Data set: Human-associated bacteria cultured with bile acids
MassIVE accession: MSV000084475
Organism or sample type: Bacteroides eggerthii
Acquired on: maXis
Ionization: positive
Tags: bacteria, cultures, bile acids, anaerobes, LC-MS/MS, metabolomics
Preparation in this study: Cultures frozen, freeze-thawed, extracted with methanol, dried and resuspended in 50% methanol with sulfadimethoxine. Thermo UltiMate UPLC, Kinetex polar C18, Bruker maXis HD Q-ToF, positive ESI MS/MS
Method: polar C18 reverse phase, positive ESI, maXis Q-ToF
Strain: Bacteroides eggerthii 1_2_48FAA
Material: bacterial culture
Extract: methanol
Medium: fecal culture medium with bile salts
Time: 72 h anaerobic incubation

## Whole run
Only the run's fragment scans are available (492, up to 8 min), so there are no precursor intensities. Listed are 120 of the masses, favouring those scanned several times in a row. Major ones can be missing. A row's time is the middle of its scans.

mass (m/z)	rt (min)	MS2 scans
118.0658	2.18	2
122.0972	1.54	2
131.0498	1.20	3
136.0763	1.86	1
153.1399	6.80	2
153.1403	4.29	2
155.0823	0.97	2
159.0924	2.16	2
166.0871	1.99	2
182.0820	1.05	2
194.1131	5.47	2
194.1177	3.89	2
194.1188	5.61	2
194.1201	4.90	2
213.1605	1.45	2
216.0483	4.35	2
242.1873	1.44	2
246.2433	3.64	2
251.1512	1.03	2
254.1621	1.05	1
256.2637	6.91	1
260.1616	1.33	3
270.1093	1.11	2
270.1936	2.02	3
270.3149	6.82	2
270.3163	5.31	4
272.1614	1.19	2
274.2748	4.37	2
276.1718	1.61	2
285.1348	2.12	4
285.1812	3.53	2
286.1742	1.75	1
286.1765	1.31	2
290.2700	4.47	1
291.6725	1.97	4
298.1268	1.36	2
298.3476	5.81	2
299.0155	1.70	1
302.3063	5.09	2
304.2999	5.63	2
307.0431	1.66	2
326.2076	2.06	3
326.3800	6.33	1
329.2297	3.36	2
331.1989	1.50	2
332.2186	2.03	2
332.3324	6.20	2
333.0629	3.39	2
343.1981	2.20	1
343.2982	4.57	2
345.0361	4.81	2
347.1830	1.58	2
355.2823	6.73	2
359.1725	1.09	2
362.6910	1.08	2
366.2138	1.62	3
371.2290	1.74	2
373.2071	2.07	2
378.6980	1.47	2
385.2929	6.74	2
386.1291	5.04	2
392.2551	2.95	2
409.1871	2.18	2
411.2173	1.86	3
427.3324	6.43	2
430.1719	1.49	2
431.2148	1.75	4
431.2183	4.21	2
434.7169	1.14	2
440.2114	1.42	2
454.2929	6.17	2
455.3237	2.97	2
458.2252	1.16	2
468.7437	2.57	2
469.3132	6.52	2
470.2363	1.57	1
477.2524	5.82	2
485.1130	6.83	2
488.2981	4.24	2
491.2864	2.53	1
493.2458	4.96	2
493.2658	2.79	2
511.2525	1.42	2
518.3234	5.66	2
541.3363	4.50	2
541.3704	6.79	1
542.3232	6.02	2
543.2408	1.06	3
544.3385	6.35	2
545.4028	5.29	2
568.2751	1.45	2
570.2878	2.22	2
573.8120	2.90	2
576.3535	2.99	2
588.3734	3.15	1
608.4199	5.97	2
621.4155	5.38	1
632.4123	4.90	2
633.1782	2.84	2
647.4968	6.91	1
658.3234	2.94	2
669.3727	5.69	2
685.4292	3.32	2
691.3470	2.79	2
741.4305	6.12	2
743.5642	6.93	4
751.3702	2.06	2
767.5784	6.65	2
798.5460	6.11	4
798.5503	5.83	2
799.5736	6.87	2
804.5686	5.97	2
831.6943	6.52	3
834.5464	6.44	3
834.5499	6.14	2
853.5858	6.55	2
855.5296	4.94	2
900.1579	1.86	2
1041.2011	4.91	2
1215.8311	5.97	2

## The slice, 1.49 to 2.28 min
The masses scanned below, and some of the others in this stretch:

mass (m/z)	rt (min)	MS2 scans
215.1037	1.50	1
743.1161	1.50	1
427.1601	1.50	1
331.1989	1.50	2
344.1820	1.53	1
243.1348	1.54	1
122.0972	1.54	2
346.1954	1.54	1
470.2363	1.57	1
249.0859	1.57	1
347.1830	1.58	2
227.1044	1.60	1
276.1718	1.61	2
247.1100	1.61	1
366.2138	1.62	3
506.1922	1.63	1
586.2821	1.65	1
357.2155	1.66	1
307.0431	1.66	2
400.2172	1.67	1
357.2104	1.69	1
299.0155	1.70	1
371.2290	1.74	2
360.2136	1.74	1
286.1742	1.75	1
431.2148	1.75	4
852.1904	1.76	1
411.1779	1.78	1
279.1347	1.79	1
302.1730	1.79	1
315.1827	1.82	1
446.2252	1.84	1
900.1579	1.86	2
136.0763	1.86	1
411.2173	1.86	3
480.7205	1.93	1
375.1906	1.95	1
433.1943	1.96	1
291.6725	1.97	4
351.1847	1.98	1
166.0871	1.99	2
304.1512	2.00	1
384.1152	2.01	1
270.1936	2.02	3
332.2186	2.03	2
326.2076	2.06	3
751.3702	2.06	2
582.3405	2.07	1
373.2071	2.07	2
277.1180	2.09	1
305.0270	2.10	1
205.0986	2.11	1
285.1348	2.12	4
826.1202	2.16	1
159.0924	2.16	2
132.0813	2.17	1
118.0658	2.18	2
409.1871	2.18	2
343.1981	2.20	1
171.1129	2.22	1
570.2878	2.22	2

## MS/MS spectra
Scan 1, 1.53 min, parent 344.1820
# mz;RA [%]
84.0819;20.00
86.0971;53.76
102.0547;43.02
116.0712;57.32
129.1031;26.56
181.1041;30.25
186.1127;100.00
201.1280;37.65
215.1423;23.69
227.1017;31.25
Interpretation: [M+H]+ of C15H25N3O6; a weak lead is Glu-Val-Pro, CC(C)C(NC(=O)C(N)CCC(=O)O)C(=O)N1CCCC1C(=O)O or something close to it. Class: Carboxylic acids and derivatives. This scan alone may not settle the call.
Structure candidates for C15H25N3O6 [M+H]+, most likely first:
- Glu-Val-Pro, CC(C)C(NC(=O)C(N)CCC(=O)O)C(=O)N1CCCC1C(=O)O (0.38)
- Val-Glu-Pro, CC(C)C(N)C(=O)NC(CCC(=O)O)C(=O)N1CCCC1C(=O)O (0.03)
- not listed (0.59)
Assigned peaks:
- 215.1423: C13H17N3+•
- 201.1280: C14H17O+
- 186.1127: C9H16NO3+ (loss of C6H10N2O3)
- 129.1031: C6H13N2O+
- 116.0712: C5H10NO2+
- 102.0547: C4H8NO2+
- 86.0971: C5H12N+
- 84.0819: C5H10N+

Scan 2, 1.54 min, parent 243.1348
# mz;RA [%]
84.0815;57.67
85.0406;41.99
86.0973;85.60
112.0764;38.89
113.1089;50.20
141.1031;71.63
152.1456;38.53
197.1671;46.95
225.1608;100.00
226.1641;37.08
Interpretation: C11H19N2O4+; most likely C11H18N2O4 as [M+H]+. No structure assigned. Class: Carboxylic acids and derivatives.
Assigned peaks:
- 141.1031: C7H13N2O+ (loss of C4H6O3)
- 113.1089: C6H13N2+ (loss of C5H6O4)
- 112.0764: C6H10NO+ (loss of C5H9NO3)
- 86.0973: C5H12N+ (loss of C6H7NO4)
- 85.0406: C3H5N2O+ (loss of C8H14O3)
- 84.0815: C5H10N+ (loss of C6H9NO4)

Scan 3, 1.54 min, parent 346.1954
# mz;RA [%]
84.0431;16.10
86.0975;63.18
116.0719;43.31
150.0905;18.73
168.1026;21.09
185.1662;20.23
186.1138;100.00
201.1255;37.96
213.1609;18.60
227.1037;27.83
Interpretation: Best ion formula, uncertain: C15H28N3O6+. This scan alone may not settle the call.
Assigned peaks:
- 227.1037: C10H15N2O4+ (loss of C5H13NO2)
- 213.1609: C11H21N2O2+ (loss of C4H7NO4)
- 201.1255: C9H17N2O3+ (loss of C6H11NO3)
- 186.1138: C9H16NO3+ (loss of C6H12N2O3)
- 185.1662: C10H21N2O+ (loss of C5H7NO5)
- 168.1026: C9H14NO2+ (loss of C6H14N2O4)
- 116.0719: C5H10NO2+
- 86.0975: C5H12N+

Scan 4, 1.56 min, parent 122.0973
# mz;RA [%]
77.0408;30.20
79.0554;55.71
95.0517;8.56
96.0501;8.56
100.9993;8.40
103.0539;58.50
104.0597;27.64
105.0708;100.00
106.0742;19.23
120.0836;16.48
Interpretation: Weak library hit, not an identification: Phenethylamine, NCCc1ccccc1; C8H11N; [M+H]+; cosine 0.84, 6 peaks. Formula candidates: C8H12N+ 0.37. Neutral losses: NH3 to 105.0708. Small ions: 105.0708 C8H9+, 79.0554 C6H7+.

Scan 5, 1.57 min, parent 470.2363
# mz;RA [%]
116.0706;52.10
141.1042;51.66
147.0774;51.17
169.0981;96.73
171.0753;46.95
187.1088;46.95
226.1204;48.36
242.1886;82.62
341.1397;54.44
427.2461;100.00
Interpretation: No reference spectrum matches. Formula: undetermined. Small ions: 116.0706 C5H10NO2+.

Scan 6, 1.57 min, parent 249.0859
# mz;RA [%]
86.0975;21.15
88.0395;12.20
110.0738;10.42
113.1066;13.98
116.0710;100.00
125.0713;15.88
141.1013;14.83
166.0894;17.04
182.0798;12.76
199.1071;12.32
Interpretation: Best ion formula, uncertain: C10H14N2NaO4+. This scan alone may not settle the call.
Structure candidates for C10H14N2O4 [M+Na]+, most likely first:
- Carbidopa, CC(Cc1ccc(O)c(O)c1)(NN)C(=O)O (0.24)
- Porphobilinogen, NCc1[nH]cc(CCC(=O)O)c1CC(=O)O (0.07)
- not listed (0.69)
Assigned peaks:
- 182.0798: C7H13NNaO3+ (loss of C3HNO)
- 125.0713: C6H9N2O+ (loss of C4H5NaO3)
- 116.0710: C5H10NO2+ (loss of C5H4NNaO2)
- 113.1066: C6H13N2+ (loss of C4HNaO4)
- 88.0395: C3H6NO2+ (loss of C7H8NNaO2)
- 86.0975: C5H12N+ (loss of C5H2NNaO4)

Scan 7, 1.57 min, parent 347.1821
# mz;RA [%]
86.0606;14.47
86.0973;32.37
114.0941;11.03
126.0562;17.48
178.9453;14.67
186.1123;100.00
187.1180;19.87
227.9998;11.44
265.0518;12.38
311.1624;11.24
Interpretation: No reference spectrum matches. Formula: undetermined. Neutral losses: 2 H2O to 311.1624. Small ions: 126.0562 C6H8NO2+, 86.0973 C5H12N+, 86.0606 C4H8NO+.

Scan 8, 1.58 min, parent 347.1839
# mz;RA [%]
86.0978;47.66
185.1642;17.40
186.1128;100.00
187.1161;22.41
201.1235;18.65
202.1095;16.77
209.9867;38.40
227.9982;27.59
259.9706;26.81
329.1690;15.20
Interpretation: Best ion formula, uncertain: C15H27N2O7+. This spectrum alone may not be enough to confirm it.
Assigned peaks:
- 202.1095: C9H16NO4+ (loss of C6H11NO3)
- 201.1235: C9H17N2O3+ (loss of C6H10O4)
- 186.1128: C9H16NO3+ (loss of C6H11NO4)
- 185.1642: C10H21N2O+ (loss of C5H6O6)
- 86.0978: C5H12N+

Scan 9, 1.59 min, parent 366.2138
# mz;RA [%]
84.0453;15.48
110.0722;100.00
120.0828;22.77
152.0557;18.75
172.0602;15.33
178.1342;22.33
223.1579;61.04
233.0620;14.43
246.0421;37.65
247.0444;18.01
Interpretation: Best ion formula, uncertain: C17H28N5O4+.
Structure candidates for C17H27N5O4 [M+H]+, most likely first:
- CCC(C)C(NC(=O)C(N)Cc1cnc[nH]1)C(=O)N1CCCC1C(=O)O (0.20)
- CCC(C)C(N)C(=O)NC(Cc1cnc[nH]1)C(=O)N1CCCC1C(=O)O (0.08)
- CC(C)CC(NC(=O)C(N)Cc1cnc[nH]1)C(=O)N1CCCC1C(=O)O (0.06)
- CC(C)CC(NC(=O)C(Cc1cnc[nH]1)NC(=O)C1CCCN1)C(=O)O (0.05)
- CC(C)CC(NC(=O)C1CCCN1C(=O)C(N)Cc1cnc[nH]1)C(=O)O (0.04)
- not listed (0.57)
Assigned peaks:
- 178.1342: C10H16N3+ (loss of C7H12N2O4)
- 172.0602: C7H10NO4+ (loss of C10H18N4)
- 110.0722: C5H8N3+
- 84.0453: C4H6NO+

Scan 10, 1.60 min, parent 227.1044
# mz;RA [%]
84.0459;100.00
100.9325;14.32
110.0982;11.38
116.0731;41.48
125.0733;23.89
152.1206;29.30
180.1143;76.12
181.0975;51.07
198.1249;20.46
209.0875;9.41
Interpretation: Ion formula C10H15N2O4+; adduct and structure open. This scan alone may not settle the call. Some main peaks are unassigned, so the spectrum may be mixed.

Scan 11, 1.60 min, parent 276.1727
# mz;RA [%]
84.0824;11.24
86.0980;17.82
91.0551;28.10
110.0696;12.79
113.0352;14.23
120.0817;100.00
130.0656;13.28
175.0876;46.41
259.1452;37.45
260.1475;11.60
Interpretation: C15H22N3O2+; most likely C15H21N3O2 as [M+H]+. No structure assigned. This scan alone may not settle the call.
Structure candidates, most likely first:
- 3-(4-aminobutyl)-6-benzylpiperazine-2,5-dione, NCCCCC1NC(=O)C(Cc2ccccc2)NC1=O as [M+H]+ (0.14)
- Lysylphenylalanine, NCCCCC(N)C(=O)NC(Cc1ccccc1)C(=O)O as [M+H-H2O]+ (0.07)
- not listed (0.79)
Assigned peaks:
- 259.1452: C15H19N2O2+ (loss of NH3)
- 175.0876: C10H11N2O+ (loss of C5H11NO)
- 130.0656: C9H8N+ (loss of C6H14N2O2)
- 120.0817: C8H10N+ (loss of C7H12N2O2)
- 113.0352: C4H5N2O2+ (loss of C11H17N)
- 91.0551: C7H7+ (loss of C8H15N3O2)
- 86.0980: C5H12N+ (loss of C10H10N2O2)
- 84.0824: C5H10N+ (loss of C10H12N2O2)

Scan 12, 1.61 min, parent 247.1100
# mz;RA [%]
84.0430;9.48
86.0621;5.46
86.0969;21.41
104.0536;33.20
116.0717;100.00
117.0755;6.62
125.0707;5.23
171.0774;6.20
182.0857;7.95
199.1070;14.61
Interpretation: [M+H]+ of C10H18N2O3S; a weak lead is Methionylproline, CSCCC(N)C(=O)N1CCCC1C(=O)O or something close to it. Class: Carboxylic acids and derivatives. This scan alone may not settle the call.
Assigned peaks:
- 199.1070: C9H15N2O3+ (loss of CH4S)
- 182.0857: C6H16NO3S+ (loss of C4H3N)
- 171.0774: C7H11N2O3+ (loss of C3H8S)
- 125.0707: C6H9N2O+ (loss of C4H10O2S)
- 116.0717: C5H10NO2+ (loss of C5H9NOS)
- 104.0536: C4H10NS+ (loss of C6H9NO3)
- 86.0969: C5H12N+ (loss of C5H7NO3S)

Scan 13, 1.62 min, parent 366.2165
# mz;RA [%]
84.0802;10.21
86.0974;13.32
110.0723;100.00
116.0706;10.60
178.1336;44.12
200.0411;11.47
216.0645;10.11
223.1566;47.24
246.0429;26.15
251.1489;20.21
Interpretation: Best ion formula, uncertain: C17H28N5O4+. This scan alone may not settle the call.
Structure candidates for C17H27N5O4 [M+H]+, most likely first:
- CCC(C)C(NC(=O)C(N)Cc1cnc[nH]1)C(=O)N1CCCC1C(=O)O (0.13)
- CCC(C)C(N)C(=O)NC(Cc1cnc[nH]1)C(=O)N1CCCC1C(=O)O (0.07)
- CC(C)CC(N)C(=O)NC(Cc1cnc[nH]1)C(=O)N1CCCC1C(=O)O (0.05)
- CC(C)CC(NC(=O)C(N)Cc1cnc[nH]1)C(=O)N1CCCC1C(=O)O (0.04)
- CCC(C)C(NC(=O)C(Cc1cnc[nH]1)NC(=O)C1CCCN1)C(=O)O (0.03)
- not listed (0.68)
Assigned peaks:
- 223.1566: C11H19N4O+ (loss of C6H9NO3)
- 200.0411: C5H6N5O4+ (loss of C12H22)
- 178.1336: C10H16N3+ (loss of C7H12N2O4)
- 116.0706: C5H10NO2+
- 110.0723: C5H8N3+
- 86.0974: C5H12N+
- 84.0802: C5H10N+

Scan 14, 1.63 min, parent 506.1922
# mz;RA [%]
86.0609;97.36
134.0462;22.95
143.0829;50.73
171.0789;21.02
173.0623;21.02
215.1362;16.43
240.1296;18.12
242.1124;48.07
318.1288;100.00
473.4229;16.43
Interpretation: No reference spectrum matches. Formula: undetermined. Small ions: 86.0609 C4H8NO+.

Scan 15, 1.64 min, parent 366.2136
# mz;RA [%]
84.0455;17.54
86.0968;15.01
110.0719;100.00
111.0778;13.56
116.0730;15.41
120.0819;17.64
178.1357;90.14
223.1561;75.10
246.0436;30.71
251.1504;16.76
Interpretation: [M+H]+ of C17H27N5O4; a weak lead is CC(C)CC(NC(=O)C(N)Cc1cnc[nH]1)C(=O)N1CCCC1C(=O)O or something close to it. Class: Carboxylic acids and derivatives.
Structure candidates for C17H27N5O4 [M+H]+, most likely first:
- CC(C)CC(NC(=O)C(N)Cc1cnc[nH]1)C(=O)N1CCCC1C(=O)O (0.44)
- CCC(C)C(NC(=O)C(N)Cc1cnc[nH]1)C(=O)N1CCCC1C(=O)O (0.16)
- not listed (0.40)
Assigned peaks:
- 251.1504: C12H19N4O2+ (loss of C5H9NO2)
- 223.1561: C11H19N4O+ (loss of C6H9NO3)
- 120.0819: C8H10N+
- 110.0719: C5H8N3+
- 86.0968: C5H12N+
- 84.0455: C4H6NO+

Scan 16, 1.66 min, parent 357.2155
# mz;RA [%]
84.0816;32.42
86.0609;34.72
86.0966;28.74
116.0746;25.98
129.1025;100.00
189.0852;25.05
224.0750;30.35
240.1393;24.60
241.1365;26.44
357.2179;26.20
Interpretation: [M+H]+ of C16H28N4O5; a weak lead is Ile-Pro-Gln, CCC(C)C(N)C(=O)N1CCCC1C(=O)NC(CCC(N)=O)C(=O)O or something close to it. This scan alone may not settle the call.
Structure candidates for C16H28N4O5 [M+H]+, most likely first:
- Ile-Pro-Gln, CCC(C)C(N)C(=O)N1CCCC1C(=O)NC(CCC(N)=O)C(=O)O (0.31)
- Leu-Pro-Gln, CC(C)CC(N)C(=O)N1CCCC1C(=O)NC(CCC(N)=O)C(=O)O (0.16)
- not listed (0.53)
Assigned peaks:
- 357.2179: C16H29N4O5+ (precursor)
- 240.1393: C14H16N4+•
- 129.1025: C6H13N2O+
- 86.0966: C5H12N+
- 86.0609: C4H8NO+
- 84.0816: C5H10N+

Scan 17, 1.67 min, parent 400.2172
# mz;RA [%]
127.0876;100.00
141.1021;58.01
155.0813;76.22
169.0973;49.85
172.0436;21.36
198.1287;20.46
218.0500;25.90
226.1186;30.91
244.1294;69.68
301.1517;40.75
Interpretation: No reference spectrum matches. Formula: undetermined.

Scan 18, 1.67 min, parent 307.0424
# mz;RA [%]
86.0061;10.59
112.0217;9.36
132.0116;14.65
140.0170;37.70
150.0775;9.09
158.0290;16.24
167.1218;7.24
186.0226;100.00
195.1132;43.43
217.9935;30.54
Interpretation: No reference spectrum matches. Formula candidates: C10H15N2O5S2+ 0.13.

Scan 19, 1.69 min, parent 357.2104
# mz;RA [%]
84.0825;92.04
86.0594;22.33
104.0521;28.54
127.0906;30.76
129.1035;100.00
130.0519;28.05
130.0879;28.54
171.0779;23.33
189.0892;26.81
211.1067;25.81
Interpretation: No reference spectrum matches. Formula: undetermined. Small ions: 130.0879 C6H12NO2+, 129.1035 C6H13N2O+, 86.0594 C4H8NO+.

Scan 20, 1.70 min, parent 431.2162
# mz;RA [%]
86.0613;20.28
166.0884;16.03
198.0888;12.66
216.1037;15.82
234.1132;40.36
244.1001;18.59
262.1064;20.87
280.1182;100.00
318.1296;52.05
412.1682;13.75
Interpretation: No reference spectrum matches. Formula: undetermined. Small ions: 86.0613 C4H8NO+.

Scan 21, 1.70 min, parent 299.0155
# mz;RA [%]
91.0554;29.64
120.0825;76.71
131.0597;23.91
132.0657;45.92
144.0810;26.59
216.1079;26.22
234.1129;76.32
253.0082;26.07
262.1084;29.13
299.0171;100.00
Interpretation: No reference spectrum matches. Formula: undetermined. Small ions: 91.0554 C7H7+.

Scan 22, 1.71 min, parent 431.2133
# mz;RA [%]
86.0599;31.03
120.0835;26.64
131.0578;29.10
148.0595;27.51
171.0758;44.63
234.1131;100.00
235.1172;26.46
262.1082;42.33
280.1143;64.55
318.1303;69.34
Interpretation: Best ion formula, uncertain: C18H31N4O8+. This scan alone may not settle the call.
Assigned peaks:
- 318.1303: C12H20N3O7+ (loss of C6H11NO)
- 280.1143: C9H18N3O7+ (loss of C9H13NO)
- 234.1131: C13H16NO3+ (loss of C5H15N3O5)
- 86.0599: C4H8NO+

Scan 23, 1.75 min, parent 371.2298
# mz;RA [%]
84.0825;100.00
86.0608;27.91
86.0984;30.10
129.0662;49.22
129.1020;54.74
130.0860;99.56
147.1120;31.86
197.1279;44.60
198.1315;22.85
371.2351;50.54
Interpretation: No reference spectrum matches. Formula: undetermined. Small ions: 86.0608 C4H8NO+.

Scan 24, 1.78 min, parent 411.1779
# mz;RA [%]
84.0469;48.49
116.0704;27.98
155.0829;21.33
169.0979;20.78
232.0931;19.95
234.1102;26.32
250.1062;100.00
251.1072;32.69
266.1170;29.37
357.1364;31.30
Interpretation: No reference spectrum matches. Formula: undetermined. Small ions: 116.0704 C5H10NO2+.

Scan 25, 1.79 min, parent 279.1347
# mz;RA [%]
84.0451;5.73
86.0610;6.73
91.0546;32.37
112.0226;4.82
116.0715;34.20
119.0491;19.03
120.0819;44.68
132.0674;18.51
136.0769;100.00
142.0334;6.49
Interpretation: Ion formula C14H19N2O4+; adduct and structure open. Class: Carboxylic acids and derivatives.
Assigned peaks:
- 136.0769: C8H10NO+ (loss of C6H9NO3)
- 120.0819: C8H10N+ (loss of C6H9NO4)
- 119.0491: C8H7O+ (loss of C6H12N2O3)
- 116.0715: C5H10NO2+ (loss of C9H9NO2)
- 91.0546: C7H7+ (loss of C7H12N2O4)
- 86.0610: C4H8NO+ (loss of C10H11NO3)
- 84.0451: C4H6NO+ (loss of C10H13NO3)

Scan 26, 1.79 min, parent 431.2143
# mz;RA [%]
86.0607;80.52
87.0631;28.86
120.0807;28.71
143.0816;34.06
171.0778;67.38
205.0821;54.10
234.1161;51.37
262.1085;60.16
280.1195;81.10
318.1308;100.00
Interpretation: C18H31N4O8+; most likely C18H30N4O8 as [M+H]+. No structure assigned. Class: Carboxylic acids and derivatives. This scan alone may not settle the call.
Structure candidates for C18H30N4O8 [M+H]+, most likely first:
- CCC(C)C(N)C(=O)N1CC(O)CC1C(=O)NCC(=O)NC(CCC(=O)O)C(=O)O (in silico) (0.12)
- CC(C)CC(N)C(=O)N1CC(O)CC1C(=O)NCC(=O)NC(CCC(=O)O)C(=O)O (in silico) (0.03)
- not listed (0.85)
Assigned peaks:
- 318.1308: C12H20N3O7+ (loss of C6H11NO)
- 280.1195: C14H18NO5+ (loss of C4H13N3O3)
- 234.1161: C16H14N2+•
- 205.0821: C7H13N2O5+
- 171.0778: C7H11N2O3+
- 143.0816: C6H11N2O2+
- 120.0807: C8H10N+
- 86.0607: C4H8NO+

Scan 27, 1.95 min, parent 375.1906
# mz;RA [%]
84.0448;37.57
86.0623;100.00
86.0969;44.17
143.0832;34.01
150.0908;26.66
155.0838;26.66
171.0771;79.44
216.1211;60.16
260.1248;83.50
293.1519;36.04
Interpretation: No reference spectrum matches. Formula: undetermined. Small ions: 86.0969 C5H12N+, 84.0448 C4H6NO+.

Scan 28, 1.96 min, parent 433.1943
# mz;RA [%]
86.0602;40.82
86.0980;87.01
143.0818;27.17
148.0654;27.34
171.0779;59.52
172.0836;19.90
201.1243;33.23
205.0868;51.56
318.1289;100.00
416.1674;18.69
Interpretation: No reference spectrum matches. Formula: undetermined. Neutral losses: NH3 to 416.1674. Small ions: 143.0818 C6H11N2O2+, 86.0980 C5H12N+, 86.0602 C4H8NO+.

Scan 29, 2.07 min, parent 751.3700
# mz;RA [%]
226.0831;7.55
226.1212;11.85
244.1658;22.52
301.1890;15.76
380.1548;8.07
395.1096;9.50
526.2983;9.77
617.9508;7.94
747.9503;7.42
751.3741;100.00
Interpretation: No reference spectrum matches. Formula: undetermined.

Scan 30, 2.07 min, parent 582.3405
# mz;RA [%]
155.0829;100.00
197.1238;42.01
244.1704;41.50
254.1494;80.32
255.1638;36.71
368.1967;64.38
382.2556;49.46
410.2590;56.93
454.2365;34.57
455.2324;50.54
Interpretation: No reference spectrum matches. Formula: undetermined.

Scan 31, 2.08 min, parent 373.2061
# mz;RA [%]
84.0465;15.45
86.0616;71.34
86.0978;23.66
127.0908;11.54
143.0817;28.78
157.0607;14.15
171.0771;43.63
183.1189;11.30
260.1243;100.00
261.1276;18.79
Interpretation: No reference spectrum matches. Formula: undetermined. Small ions: 143.0817 C6H11N2O2+, 86.0978 C5H12N+, 86.0616 C4H8NO+.

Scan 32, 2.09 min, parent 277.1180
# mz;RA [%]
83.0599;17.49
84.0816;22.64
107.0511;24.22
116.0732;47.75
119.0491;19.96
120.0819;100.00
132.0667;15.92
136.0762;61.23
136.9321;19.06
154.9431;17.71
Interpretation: Best ion formula, uncertain: C14H17N2O4+. This scan alone may not settle the call.

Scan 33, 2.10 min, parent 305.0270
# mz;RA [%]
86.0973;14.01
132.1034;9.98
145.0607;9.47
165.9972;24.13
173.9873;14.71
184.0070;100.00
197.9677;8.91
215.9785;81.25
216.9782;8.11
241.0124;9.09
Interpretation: C10H13N2O5S2+; most likely C10H12N2O5S2 as [M+H]+. No structure assigned. Class: Carboxylic acids and derivatives.
Structure candidates for C10H12N2O5S2 [M+H]+, most likely first:
- NC(CSCCC(=O)c1nc(C(=O)O)cs1)C(=O)O (in silico) (0.22)
- not listed (0.78)
Assigned peaks:
- 241.0124: C9H9N2O2S2+ (loss of CH2O2 + H2O)
- 215.9785: C7H6NO3S2+ (loss of C3H7NO2)
- 197.9677: C7H4NO2S2+ (loss of C3H9NO3)
- 184.0070: C7H6NO3S+ (loss of C3H7NO2S)
- 173.9873: C5H4NO4S+ (loss of C5H9NOS)
- 165.9972: C7H4NO2S+ (loss of C3H9NO3S)
- 145.0607: C5H9N2O3+ (loss of C5H4O2S2)

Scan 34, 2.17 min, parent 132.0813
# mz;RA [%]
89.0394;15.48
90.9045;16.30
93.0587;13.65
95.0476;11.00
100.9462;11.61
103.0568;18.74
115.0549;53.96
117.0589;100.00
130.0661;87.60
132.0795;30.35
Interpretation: Ion formula C9H10N+; adduct and structure open. This scan alone may not settle the call.
Assigned peaks:
- 117.0589: C8H7N+•
- 115.0549: C9H7+ (loss of NH3)
- 93.0587: C6H7N+•
- 89.0394: C7H5+ (loss of C2H5N)

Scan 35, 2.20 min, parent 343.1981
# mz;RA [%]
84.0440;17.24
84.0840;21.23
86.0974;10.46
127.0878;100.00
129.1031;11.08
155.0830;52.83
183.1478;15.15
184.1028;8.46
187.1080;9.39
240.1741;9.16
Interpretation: Best ion formula, uncertain: C15H27N4O5+.
Structure candidates for C15H26N4O5 [M+H]+, most likely first:
- CC(C)CC(NC(=O)CNC(=O)C1CCCN1C(=O)CN)C(=O)O (0.07)
- CCC(C)C(NC(=O)C1CCCN1C(=O)CN)C(=O)NCC(=O)O (in silico) (0.04)
- COC(=O)C(C)NC(=O)C1CN(C(=O)NC(C)C)CCN1C(C)=O (0.03)
- not listed (0.86)
Assigned peaks:
- 187.1080: C8H15N2O3+ (loss of C7H12N2O2)
- 155.0830: C7H11N2O2+ (loss of C8H16N2O3)
- 129.1031: C6H13N2O+
- 127.0878: C6H11N2O+
- 86.0974: C5H12N+
- 84.0440: C4H6NO+

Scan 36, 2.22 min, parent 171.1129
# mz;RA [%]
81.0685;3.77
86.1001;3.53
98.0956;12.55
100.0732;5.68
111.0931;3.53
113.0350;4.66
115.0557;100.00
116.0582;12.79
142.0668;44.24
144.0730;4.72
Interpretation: Best ion formula, uncertain: C8H15N2O2+. Some main peaks are unassigned, so the spectrum may be mixed.

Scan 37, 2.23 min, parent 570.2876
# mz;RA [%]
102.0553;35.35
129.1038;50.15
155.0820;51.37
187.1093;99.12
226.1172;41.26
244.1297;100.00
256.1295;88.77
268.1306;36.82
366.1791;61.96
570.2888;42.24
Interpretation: C24H40N7O9+; most likely C24H39N7O9 as [M+H]+. No structure assigned. This scan alone may not settle the call.
Assigned peaks:
- 570.2888: C24H40N7O9+ (precursor)
- 256.1295: C11H18N3O4+
- 187.1093: C8H15N2O3+
- 155.0820: C7H11N2O2+
- 129.1038: C6H13N2O+
- 102.0553: C4H8NO2+

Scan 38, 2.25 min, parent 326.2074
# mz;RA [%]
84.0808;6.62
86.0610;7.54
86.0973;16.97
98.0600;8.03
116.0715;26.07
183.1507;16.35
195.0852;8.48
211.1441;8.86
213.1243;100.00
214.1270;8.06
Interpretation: [M+H]+ of C16H27N3O4; a weak lead is Ile-Pro-Pro, CCC(C)C(N)C(=O)N1CCCC1C(=O)N1CCCC1C(=O)O or something close to it. Class: Polypeptides.
Structure candidates for C16H27N3O4 [M+H]+, most likely first:
- Ile-Pro-Pro, CCC(C)C(N)C(=O)N1CCCC1C(=O)N1CCCC1C(=O)O (0.33)
- Leu-Pro-Pro, CC(C)CC(N)C(=O)N1CCCC1C(=O)N1CCCC1C(=O)O (0.30)
- not listed (0.37)
Assigned peaks:
- 213.1243: C10H17N2O3+ (loss of C6H11NO)
- 211.1441: C11H19N2O2+ (loss of C5H9NO2)
- 183.1507: C10H19N2O+ (loss of C6H9NO3)
- 116.0715: C5H10NO2+
- 98.0600: C5H8NO+
- 86.0973: C5H12N+
- 86.0610: C4H8NO+
- 84.0808: C5H10N+

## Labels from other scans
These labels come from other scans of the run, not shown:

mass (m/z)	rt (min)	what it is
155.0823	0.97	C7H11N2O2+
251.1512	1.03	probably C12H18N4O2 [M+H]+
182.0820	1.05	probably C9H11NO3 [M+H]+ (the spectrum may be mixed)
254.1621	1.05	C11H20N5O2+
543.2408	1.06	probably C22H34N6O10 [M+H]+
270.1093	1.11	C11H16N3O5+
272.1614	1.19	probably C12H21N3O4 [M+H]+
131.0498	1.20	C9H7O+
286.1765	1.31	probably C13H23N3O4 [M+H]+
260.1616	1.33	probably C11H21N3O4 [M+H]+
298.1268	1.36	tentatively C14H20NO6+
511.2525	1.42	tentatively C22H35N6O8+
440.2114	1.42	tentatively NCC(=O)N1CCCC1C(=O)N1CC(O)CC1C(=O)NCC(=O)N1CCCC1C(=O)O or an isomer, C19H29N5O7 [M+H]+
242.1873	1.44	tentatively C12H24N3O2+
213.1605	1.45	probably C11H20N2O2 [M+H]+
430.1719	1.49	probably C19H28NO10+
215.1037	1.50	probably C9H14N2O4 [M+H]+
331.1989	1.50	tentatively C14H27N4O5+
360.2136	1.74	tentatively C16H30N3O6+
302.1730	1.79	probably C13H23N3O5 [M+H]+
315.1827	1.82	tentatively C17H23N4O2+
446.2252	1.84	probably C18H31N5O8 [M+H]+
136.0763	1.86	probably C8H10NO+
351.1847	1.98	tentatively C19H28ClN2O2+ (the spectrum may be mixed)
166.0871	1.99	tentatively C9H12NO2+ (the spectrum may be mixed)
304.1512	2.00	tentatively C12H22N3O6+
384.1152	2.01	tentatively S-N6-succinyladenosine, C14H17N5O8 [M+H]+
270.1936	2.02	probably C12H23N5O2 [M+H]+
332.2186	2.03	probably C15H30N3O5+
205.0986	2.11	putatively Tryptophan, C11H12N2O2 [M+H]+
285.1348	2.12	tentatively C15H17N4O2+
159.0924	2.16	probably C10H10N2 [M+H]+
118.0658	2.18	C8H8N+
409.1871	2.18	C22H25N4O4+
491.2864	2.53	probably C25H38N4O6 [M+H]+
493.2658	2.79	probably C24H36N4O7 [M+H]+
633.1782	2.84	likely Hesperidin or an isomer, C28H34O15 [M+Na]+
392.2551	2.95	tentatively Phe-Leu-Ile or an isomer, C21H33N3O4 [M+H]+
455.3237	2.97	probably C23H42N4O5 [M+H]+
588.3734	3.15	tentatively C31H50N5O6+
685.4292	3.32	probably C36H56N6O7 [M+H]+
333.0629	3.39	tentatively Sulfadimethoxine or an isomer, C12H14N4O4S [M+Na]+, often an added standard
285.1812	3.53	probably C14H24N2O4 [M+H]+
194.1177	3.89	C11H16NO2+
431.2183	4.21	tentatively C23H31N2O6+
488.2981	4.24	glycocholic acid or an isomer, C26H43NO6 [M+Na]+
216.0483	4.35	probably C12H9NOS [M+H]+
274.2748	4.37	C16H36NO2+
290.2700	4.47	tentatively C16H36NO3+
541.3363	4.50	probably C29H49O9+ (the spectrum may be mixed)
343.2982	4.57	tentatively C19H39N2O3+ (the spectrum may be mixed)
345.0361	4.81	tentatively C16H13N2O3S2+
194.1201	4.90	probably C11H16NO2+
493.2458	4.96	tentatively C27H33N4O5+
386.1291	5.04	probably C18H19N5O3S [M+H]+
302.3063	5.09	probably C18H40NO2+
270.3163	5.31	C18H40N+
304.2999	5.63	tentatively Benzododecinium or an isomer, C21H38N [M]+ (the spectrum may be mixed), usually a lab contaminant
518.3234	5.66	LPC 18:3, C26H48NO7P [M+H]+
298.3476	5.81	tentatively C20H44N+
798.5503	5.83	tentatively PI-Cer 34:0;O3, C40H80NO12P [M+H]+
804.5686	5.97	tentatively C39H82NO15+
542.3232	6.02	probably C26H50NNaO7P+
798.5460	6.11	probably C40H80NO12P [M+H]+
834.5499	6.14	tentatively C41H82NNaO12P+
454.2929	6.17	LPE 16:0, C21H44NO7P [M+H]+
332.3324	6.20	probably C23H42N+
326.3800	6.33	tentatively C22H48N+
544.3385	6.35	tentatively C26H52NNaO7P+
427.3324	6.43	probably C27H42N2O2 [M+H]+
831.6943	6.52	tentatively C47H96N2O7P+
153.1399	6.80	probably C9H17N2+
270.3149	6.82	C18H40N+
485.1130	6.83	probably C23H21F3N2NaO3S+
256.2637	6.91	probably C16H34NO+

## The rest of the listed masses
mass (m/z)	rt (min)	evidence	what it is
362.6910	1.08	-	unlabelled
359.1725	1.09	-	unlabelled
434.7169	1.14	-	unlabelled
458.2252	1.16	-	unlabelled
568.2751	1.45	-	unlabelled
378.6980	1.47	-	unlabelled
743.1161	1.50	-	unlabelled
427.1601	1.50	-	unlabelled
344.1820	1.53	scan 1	tentatively Glu-Val-Pro or an isomer, C15H25N3O6 [M+H]+
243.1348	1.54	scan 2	probably C11H18N2O4 [M+H]+
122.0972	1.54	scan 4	unlabelled
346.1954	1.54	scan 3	tentatively C15H28N3O6+
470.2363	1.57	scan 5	unlabelled
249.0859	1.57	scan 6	tentatively C10H14N2NaO4+
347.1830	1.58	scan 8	tentatively C15H27N2O7+
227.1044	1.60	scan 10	probably C10H15N2O4+ (the spectrum may be mixed)
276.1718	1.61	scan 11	probably C15H21N3O2 [M+H]+
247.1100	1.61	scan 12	tentatively Methionylproline or an isomer, C10H18N2O3S [M+H]+
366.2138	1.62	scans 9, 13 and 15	tentatively CC(C)CC(NC(=O)C(N)Cc1cnc[nH]1)C(=O)N1CCCC1C(=O)O or an isomer, C17H27N5O4 [M+H]+
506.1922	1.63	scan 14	unlabelled
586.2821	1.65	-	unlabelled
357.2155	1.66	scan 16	tentatively Ile-Pro-Gln or an isomer, C16H28N4O5 [M+H]+
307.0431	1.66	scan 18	unlabelled
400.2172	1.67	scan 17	unlabelled
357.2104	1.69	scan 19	unlabelled
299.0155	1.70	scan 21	unlabelled
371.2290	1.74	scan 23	unlabelled
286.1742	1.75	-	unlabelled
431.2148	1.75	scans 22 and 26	probably C18H30N4O8 [M+H]+
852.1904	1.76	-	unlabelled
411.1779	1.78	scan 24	unlabelled
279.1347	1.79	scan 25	C14H19N2O4+
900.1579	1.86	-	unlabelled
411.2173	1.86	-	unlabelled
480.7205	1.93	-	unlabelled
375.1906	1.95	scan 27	unlabelled
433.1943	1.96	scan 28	unlabelled
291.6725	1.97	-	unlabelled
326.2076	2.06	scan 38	tentatively Ile-Pro-Pro or an isomer, C16H27N3O4 [M+H]+
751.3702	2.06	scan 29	unlabelled
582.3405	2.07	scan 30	unlabelled
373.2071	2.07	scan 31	unlabelled
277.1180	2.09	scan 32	tentatively C14H17N2O4+
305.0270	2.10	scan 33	probably C10H12N2O5S2 [M+H]+
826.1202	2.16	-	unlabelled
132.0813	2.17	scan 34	probably C9H10N+
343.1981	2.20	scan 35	tentatively C15H27N4O5+
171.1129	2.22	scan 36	tentatively C8H15N2O2+ (the spectrum may be mixed)
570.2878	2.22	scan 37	probably C24H39N7O9 [M+H]+
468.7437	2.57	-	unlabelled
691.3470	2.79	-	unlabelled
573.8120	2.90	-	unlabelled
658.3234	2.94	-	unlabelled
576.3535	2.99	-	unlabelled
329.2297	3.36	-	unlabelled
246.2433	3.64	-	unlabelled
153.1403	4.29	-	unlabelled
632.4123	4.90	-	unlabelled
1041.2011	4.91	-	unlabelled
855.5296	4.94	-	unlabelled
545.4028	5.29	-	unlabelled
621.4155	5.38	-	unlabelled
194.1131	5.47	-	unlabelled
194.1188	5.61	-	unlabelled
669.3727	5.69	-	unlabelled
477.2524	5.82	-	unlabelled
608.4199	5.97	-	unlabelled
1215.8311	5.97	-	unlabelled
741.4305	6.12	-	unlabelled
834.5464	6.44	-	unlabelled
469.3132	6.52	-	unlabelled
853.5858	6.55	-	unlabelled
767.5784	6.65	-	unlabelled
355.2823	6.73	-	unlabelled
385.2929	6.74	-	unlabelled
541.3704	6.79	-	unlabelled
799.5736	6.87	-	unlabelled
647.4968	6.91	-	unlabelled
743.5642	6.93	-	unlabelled